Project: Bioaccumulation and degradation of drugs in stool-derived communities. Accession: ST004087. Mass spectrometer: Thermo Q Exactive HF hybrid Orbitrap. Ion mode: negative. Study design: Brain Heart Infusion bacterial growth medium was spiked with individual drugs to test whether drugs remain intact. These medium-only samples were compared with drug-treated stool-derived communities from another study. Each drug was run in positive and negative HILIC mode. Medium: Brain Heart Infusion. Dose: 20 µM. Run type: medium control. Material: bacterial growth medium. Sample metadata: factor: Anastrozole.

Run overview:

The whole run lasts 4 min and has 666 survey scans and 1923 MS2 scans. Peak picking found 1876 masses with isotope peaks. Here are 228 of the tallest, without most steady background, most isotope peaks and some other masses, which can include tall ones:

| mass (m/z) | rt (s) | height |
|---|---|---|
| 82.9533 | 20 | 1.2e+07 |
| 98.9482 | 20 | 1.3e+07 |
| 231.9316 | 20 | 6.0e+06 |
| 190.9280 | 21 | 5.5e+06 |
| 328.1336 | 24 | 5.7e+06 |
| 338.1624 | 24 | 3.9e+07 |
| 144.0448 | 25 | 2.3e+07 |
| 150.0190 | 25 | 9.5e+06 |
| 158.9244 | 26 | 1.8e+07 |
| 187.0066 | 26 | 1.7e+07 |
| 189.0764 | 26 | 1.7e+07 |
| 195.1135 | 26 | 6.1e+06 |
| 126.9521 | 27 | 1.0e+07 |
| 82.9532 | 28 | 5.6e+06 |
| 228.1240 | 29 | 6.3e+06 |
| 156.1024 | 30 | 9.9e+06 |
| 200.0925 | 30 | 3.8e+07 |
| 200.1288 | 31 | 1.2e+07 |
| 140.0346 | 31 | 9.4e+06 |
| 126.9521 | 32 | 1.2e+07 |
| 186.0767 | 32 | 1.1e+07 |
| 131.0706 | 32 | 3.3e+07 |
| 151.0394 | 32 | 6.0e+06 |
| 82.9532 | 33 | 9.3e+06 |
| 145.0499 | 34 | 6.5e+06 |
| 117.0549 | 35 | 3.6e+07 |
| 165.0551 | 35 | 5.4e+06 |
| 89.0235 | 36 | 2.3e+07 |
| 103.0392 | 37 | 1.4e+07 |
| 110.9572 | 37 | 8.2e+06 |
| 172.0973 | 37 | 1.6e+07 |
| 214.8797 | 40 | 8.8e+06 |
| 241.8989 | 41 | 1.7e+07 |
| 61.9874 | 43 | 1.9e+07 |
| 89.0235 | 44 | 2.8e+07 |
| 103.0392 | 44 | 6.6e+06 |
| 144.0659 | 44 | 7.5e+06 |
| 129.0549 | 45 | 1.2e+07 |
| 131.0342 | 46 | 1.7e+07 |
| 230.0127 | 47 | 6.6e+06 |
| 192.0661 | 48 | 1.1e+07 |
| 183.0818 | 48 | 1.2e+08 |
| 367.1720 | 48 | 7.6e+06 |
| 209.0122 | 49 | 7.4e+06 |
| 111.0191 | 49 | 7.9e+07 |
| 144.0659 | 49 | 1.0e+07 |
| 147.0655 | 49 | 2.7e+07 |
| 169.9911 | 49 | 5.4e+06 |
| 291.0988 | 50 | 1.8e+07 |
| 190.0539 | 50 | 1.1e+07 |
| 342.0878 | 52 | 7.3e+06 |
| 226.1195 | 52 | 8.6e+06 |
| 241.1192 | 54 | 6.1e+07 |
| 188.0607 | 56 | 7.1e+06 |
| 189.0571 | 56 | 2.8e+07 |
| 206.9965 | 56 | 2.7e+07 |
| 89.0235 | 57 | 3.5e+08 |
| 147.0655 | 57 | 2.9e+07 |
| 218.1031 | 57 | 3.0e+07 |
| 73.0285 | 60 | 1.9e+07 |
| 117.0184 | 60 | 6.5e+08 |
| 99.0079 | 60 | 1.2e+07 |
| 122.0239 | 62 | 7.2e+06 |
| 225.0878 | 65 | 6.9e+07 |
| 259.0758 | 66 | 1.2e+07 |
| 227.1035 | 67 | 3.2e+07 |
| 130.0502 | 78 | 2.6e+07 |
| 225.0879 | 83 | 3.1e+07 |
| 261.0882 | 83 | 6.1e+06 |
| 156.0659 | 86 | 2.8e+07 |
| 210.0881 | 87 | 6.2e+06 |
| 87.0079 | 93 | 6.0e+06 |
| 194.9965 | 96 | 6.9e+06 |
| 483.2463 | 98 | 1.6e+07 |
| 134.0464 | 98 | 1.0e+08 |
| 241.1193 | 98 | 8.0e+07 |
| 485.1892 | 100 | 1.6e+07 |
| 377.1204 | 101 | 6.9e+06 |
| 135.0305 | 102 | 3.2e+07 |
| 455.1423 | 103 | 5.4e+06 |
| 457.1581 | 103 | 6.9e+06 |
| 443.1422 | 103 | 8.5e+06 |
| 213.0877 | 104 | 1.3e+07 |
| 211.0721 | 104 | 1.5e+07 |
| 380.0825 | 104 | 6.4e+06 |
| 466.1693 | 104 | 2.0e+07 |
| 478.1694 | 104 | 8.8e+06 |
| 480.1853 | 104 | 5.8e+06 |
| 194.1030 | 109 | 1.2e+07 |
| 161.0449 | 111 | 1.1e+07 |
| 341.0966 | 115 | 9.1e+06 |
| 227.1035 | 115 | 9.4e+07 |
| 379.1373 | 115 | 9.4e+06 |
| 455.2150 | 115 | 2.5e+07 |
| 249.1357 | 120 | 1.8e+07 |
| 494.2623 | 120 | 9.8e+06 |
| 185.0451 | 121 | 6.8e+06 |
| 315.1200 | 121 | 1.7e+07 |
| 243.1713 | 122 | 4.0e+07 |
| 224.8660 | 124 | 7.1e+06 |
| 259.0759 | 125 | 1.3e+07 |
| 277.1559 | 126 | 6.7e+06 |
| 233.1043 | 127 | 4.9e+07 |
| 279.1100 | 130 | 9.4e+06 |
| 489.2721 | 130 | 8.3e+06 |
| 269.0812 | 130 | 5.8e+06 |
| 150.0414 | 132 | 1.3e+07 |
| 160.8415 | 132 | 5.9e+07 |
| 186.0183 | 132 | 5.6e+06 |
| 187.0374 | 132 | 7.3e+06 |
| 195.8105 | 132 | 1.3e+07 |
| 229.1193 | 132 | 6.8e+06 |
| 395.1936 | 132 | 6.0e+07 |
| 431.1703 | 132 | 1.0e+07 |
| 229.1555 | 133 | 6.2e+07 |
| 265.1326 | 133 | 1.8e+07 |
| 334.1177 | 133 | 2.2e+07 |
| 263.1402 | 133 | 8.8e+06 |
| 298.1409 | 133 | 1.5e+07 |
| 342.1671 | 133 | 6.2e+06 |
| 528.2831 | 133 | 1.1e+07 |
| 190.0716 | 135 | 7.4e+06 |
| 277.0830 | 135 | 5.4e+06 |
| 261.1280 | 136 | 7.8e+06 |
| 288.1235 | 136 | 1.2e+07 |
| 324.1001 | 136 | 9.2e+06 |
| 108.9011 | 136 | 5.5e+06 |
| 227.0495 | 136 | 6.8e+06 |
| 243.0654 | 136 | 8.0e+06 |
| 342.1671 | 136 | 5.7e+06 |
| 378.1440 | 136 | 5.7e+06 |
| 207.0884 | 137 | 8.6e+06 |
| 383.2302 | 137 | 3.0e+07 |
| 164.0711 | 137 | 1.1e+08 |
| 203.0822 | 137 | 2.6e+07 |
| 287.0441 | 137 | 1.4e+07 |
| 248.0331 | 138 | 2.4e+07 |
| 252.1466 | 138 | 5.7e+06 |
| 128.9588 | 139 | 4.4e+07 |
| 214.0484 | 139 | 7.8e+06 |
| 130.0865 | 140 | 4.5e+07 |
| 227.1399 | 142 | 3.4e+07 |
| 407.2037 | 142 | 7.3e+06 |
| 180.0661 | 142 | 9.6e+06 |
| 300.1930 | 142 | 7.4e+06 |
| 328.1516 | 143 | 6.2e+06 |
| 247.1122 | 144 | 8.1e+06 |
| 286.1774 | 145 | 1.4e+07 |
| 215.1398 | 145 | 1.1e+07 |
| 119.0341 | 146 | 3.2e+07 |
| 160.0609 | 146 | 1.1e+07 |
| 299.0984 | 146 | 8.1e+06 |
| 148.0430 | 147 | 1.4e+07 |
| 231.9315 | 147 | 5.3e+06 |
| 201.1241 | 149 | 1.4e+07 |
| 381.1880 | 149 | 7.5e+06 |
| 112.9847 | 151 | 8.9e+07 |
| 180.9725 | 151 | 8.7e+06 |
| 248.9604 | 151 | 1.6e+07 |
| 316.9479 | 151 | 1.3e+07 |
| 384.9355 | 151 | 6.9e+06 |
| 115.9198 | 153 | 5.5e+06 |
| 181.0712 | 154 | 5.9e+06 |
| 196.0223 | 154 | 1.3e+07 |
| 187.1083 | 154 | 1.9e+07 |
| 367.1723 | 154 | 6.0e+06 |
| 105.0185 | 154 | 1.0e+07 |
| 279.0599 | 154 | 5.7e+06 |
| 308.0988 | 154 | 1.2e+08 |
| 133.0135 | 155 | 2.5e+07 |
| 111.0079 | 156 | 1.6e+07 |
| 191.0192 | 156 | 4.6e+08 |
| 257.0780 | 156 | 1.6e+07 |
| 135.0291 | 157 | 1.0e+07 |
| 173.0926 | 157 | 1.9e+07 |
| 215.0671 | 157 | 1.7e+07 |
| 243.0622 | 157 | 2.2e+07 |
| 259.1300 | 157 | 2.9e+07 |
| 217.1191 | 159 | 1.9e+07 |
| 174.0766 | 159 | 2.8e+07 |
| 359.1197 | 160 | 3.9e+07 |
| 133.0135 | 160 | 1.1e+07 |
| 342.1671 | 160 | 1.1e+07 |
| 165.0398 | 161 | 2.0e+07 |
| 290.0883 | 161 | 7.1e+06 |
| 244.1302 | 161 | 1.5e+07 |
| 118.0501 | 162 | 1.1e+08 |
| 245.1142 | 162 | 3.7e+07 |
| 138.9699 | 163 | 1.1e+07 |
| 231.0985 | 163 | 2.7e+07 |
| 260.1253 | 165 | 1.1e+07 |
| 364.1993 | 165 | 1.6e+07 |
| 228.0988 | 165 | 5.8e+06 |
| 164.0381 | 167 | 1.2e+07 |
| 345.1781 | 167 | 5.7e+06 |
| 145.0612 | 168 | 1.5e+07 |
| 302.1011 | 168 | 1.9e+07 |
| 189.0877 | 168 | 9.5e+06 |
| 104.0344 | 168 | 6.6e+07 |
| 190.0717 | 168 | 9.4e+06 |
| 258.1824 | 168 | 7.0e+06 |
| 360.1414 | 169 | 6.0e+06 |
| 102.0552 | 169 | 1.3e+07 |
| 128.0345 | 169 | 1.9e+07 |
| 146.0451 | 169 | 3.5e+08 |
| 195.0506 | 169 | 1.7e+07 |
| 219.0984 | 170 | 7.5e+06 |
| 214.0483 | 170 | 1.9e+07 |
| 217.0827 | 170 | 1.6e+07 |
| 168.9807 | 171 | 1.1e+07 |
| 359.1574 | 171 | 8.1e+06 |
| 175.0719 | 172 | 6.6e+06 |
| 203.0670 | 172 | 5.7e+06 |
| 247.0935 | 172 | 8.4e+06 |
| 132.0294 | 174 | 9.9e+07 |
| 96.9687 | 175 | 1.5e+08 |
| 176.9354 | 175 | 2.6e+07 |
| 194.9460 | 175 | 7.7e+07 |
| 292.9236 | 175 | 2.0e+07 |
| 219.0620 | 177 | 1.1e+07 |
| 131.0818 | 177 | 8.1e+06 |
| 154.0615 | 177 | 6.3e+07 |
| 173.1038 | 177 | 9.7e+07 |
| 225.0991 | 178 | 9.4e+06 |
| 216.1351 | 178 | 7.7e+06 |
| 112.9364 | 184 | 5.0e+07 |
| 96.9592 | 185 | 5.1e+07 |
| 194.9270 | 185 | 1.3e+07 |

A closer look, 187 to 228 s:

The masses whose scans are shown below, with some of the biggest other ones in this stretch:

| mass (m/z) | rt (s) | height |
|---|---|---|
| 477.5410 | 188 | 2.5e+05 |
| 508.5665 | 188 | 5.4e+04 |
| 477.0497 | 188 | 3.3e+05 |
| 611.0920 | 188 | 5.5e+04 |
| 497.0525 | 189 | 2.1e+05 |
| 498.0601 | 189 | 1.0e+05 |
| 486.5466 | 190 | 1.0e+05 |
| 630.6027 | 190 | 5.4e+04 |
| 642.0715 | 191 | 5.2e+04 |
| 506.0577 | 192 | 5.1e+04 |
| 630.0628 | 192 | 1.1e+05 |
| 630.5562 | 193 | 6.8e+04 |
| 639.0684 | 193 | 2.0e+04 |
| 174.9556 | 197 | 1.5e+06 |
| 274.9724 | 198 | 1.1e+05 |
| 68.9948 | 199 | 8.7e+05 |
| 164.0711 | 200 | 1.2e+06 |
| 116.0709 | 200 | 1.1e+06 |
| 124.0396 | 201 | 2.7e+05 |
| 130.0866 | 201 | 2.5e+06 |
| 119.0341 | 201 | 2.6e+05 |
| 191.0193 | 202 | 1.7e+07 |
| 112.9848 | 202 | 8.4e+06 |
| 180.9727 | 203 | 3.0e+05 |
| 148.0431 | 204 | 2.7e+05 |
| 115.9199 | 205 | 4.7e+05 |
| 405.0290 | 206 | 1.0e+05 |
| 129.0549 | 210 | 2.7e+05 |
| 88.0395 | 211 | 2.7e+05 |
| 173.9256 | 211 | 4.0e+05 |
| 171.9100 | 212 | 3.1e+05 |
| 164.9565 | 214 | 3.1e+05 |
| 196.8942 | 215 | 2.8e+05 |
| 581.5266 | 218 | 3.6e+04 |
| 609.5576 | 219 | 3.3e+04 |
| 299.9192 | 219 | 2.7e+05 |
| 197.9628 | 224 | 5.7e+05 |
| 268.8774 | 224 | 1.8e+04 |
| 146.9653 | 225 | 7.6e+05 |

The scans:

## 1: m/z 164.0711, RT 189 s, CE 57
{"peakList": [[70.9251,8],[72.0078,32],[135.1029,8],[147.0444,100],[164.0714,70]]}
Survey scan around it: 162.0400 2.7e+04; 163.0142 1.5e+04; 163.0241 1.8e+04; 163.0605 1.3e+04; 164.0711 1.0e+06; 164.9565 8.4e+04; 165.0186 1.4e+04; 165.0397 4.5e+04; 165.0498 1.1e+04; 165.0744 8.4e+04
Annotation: Ion C9H10NO2-, likely [M-H]- of C9H11NO2; structure open. (p = 0.97).
Peaks: 72.0078 C2H2NO2- loss of C7H8; 147.0444 C9H7O2- loss of NH3; 164.0714 C9H10NO2- precursor
Candidates for C9H11NO2 [M-H]-, with the chance of each: 0.36 Phenylalanine, NC(Cc1ccccc1)C(=O)O; 0.64 other

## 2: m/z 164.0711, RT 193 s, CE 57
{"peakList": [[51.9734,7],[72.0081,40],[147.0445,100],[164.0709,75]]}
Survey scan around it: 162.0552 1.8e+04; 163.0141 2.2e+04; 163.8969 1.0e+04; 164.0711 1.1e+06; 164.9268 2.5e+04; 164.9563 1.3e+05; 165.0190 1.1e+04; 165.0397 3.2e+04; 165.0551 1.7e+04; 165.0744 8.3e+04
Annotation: Ion C9H10NO2-, likely [M-H]- of C9H11NO2; structure open. (p = 0.91).
Peaks: 72.0081 C2H2NO2- loss of C7H8; 147.0445 C9H7O2- loss of NH3; 164.0709 C9H10NO2- precursor

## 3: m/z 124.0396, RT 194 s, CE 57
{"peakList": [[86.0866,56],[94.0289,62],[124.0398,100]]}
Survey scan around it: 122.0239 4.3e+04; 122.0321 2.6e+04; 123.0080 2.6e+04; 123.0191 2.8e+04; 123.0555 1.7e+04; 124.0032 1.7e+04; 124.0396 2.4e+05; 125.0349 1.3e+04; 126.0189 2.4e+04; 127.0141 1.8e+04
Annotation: Ion C6H6NO2-, likely [M-H]- of C6H7NO2; structure open. This scan alone may not settle the call. (p = 0.92).
Peaks: 94.0289 C5H4NO- loss of CH2O; 124.0398 C6H6NO2- precursor
Candidates for C6H7NO2 [M-H]-, with the chance of each: 0.30 5-(hydroxymethyl)-1H-pyrrole-2-carbaldehyde, O=Cc1ccc(CO)[nH]1; 0.10 4-(hydroxymethyl)-1H-pyrrole-2-carbaldehyde, O=Cc1cc(CO)c[nH]1; 0.03 3-(hydroxymethyl)-1H-pyrrole-2-carbaldehyde, O=Cc1[nH]ccc1CO; 0.57 other

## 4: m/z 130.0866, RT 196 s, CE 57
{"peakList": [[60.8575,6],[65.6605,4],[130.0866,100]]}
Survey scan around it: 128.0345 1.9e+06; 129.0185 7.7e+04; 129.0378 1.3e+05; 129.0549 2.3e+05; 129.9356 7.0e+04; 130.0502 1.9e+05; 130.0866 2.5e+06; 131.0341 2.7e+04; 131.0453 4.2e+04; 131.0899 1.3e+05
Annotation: Best ion formula, uncertain: C6H12NO2-. This scan alone may not settle the call.

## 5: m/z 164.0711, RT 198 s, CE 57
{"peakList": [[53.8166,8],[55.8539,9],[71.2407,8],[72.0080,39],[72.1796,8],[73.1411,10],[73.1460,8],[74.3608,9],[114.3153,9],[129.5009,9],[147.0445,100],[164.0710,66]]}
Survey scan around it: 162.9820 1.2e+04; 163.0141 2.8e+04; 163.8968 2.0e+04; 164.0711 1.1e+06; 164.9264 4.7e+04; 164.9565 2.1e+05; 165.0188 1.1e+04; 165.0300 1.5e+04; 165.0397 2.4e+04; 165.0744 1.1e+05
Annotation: Best structure, with high confidence: Phenylalanine, NC(Cc1ccccc1)C(=O)O (C9H11NO2, [M-H]-). (p = 0.97). Likely class: Carboxylic acids and derivatives.
Peaks: 72.0080 C2H2NO2- loss of C7H8; 147.0445 C9H7O2- loss of NH3; 164.0710 C9H10NO2- precursor
Candidates for C9H11NO2 [M-H]-, with the chance of each: 0.97 Phenylalanine, NC(Cc1ccccc1)C(=O)O; 0.03 other

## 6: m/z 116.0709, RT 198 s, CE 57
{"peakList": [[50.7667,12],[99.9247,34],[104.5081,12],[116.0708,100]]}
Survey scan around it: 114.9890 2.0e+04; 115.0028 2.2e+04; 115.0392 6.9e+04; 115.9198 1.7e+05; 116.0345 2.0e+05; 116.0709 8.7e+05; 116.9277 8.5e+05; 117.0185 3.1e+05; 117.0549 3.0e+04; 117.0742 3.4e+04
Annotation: Ion formula C5H10NO2-; adduct and structure open. This scan alone may not settle the call.

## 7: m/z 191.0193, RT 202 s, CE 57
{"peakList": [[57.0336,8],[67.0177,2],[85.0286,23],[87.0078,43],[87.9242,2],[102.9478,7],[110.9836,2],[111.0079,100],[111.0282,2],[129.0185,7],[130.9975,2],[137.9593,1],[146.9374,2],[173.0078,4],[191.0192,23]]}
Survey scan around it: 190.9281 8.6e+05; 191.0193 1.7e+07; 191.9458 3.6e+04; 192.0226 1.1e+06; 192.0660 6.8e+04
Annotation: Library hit: Citric acid; C6H8O7; [M-H]-; O=C(O)CC(O)(CC(=O)O)C(=O)O.
Peaks: 57.0336 C3H5O-; 85.0286 C4H5O2-; 87.0078 C3H3O3-; 111.0079 C5H3O3- loss of CH4O4; 129.0185 C5H5O4- loss of CH2O3; 130.9975 C4H3O5- (*C(O)(CC(=O)O)C(=O)O); 173.0078 C6H5O6- loss of H2O; 191.0192 C6H7O7- precursor

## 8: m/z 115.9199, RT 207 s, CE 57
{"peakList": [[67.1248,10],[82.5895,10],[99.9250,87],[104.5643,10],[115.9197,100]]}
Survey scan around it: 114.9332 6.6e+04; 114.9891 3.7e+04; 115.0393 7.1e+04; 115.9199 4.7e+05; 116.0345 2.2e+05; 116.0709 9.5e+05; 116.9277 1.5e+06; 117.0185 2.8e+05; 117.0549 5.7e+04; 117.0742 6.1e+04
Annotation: Reads as inorganic or metal-containing ion. This scan alone may not settle the call. (p = 0.78) The spectrum may be mixed.

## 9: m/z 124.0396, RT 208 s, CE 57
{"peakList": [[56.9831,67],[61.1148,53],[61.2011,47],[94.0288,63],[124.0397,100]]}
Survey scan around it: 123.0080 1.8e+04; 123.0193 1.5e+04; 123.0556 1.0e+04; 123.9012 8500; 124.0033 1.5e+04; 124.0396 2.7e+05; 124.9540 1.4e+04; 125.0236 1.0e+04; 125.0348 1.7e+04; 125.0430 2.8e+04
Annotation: Ion formula C6H6NO2-; adduct and structure open. This scan alone may not settle the call. Some main peaks are unassigned, so the spectrum may be mixed.

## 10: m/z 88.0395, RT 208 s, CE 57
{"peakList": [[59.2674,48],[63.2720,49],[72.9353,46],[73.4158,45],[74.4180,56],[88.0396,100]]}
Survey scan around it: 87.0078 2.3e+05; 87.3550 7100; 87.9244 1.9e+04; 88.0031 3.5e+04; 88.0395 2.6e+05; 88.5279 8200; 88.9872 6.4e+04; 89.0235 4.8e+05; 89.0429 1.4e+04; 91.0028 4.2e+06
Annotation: Best ion formula, uncertain: C3H6NO2-. Possibly formed in the source. Some main peaks are unassigned, so the spectrum may be mixed.

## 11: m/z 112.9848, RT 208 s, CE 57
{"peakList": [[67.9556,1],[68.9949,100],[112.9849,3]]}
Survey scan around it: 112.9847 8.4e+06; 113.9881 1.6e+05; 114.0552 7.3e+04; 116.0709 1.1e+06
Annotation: Likely Trifluoroacetic acid, O=C(O)C(F)(F)F (C2HF3O2, [M-H]-). (p = 0.77). Likely class: Carboxylic acids and derivatives.
Peaks: 68.9949 CF3- loss of CO2; 112.9849 C2F3O2- precursor
Candidates for C2HF3O2 [M-H]-, with the chance of each: 0.77 Trifluoroacetic acid, O=C(O)C(F)(F)F; 0.23 other

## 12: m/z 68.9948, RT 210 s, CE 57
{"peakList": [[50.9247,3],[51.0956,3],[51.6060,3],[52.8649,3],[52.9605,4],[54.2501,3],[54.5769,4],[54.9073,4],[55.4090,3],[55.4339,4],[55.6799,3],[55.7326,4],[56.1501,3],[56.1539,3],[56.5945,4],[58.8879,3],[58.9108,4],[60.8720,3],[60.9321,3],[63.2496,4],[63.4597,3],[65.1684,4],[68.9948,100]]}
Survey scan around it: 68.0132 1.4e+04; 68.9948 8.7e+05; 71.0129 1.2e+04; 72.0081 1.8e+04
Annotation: Reads as inorganic or metal-containing ion. (p = 0.65)

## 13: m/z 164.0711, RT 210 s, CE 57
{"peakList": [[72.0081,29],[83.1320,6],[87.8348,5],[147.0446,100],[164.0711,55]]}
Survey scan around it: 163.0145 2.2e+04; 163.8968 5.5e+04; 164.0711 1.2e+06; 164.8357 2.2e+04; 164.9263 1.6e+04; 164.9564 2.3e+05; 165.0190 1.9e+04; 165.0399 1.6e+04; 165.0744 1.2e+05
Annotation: Best structure, with high confidence: Phenylalanine, NC(Cc1ccccc1)C(=O)O (C9H11NO2, [M-H]-). (p = 0.97).
Peaks: 72.0081 C2H2NO2- loss of C7H8; 147.0446 C9H7O2- loss of NH3; 164.0711 C9H10NO2- precursor
Candidates for C9H11NO2 [M-H]-, with the chance of each: 0.97 Phenylalanine, NC(Cc1ccccc1)C(=O)O; 0.03 other

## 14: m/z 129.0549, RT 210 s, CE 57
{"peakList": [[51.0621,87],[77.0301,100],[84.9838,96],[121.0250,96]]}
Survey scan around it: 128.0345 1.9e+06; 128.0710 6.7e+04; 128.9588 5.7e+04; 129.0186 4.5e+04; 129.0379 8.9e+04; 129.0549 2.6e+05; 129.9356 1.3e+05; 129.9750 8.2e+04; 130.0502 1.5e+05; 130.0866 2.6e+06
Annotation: Best ion formula, uncertain: C6H9O3-. Some main peaks are unassigned, so the spectrum may be mixed.

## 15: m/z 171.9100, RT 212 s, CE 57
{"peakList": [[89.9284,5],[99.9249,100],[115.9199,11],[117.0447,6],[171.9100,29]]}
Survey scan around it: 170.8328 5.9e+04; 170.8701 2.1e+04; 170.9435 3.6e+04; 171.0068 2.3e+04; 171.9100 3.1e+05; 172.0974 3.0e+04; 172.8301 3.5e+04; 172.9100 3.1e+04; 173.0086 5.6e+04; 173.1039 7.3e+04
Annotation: Reads as inorganic or metal-containing ion. (p = 0.65)

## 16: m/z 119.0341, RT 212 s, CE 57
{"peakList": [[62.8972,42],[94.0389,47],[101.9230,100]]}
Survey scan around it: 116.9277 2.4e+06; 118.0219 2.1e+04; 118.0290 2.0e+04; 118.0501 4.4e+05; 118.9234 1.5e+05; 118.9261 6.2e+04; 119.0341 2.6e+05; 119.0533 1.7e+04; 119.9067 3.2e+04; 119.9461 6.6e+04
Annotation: Best ion formula, uncertain: C4H7O4-. The spectrum may be mixed.

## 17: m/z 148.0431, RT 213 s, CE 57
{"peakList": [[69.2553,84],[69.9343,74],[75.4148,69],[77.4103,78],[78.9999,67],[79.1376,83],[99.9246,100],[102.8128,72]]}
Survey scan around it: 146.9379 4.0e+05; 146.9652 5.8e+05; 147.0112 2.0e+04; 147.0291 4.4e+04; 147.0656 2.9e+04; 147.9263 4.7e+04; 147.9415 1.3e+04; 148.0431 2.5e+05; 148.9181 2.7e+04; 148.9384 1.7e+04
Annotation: Best ion formula, uncertain: C5H10NO2S-. Some main peaks are unassigned, so the spectrum may be mixed.

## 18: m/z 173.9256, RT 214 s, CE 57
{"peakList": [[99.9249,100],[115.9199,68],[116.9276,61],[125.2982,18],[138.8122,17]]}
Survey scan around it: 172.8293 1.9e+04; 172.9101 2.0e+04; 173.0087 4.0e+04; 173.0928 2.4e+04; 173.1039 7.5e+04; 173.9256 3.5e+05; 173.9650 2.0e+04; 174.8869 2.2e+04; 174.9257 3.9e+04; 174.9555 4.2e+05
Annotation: Reads as metal adduct ion. (p = 0.86)

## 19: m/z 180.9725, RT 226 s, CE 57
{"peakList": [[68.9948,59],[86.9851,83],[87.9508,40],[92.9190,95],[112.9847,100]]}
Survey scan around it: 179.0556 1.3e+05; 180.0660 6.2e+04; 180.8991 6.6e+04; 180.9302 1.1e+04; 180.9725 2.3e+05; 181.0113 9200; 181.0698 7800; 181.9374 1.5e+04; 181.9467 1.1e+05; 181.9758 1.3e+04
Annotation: Reads as inorganic or metal-containing ion. (p = 0.65)

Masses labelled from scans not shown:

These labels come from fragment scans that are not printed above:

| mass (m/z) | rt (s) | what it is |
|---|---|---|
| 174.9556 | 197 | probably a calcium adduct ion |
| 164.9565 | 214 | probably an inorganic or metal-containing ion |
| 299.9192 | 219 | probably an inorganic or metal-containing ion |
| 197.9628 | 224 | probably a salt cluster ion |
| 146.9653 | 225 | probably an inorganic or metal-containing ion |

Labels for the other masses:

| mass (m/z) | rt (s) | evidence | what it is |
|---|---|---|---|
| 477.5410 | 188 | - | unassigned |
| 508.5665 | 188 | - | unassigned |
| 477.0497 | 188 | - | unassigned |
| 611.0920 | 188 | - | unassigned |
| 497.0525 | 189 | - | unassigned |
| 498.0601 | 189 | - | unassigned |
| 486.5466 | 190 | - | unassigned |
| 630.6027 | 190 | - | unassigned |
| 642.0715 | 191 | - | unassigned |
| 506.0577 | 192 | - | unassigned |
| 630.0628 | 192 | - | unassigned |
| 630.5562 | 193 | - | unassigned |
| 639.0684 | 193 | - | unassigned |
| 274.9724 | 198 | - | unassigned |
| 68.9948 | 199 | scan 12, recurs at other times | probably an inorganic or metal-containing ion (perhaps background, or a peak's tail) |
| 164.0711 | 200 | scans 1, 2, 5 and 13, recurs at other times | Phenylalanine, C9H11NO2 [M-H]- (perhaps background, or a peak's tail) |
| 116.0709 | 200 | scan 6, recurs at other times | probably C5H10NO2- (perhaps background, or a peak's tail) |
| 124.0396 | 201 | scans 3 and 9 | probably C6H7NO2 [M-H]- |
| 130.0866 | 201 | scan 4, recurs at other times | tentatively C6H12NO2- (perhaps background, or a peak's tail) |
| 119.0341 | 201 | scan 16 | tentatively C4H7O4- (the spectrum may be mixed) |
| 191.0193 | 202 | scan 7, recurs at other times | putatively Citric acid, C6H8O7 [M-H]- (perhaps background, or a peak's tail) |
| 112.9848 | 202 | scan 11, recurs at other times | likely Trifluoroacetic acid, C2HF3O2 [M-H]-, usually a lab contaminant (perhaps background, or a peak's tail) |
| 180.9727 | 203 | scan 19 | probably an inorganic or metal-containing ion |
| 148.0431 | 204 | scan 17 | tentatively C5H10NO2S- (the spectrum may be mixed) |
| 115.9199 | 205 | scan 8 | probably an inorganic or metal-containing ion |
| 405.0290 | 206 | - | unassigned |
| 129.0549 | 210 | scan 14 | tentatively C6H9O3- (the spectrum may be mixed) |
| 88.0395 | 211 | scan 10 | tentatively C3H6NO2- (the spectrum may be mixed) |
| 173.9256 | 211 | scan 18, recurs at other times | probably a metal adduct ion (perhaps background, or a peak's tail) |
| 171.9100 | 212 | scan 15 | probably an inorganic or metal-containing ion |
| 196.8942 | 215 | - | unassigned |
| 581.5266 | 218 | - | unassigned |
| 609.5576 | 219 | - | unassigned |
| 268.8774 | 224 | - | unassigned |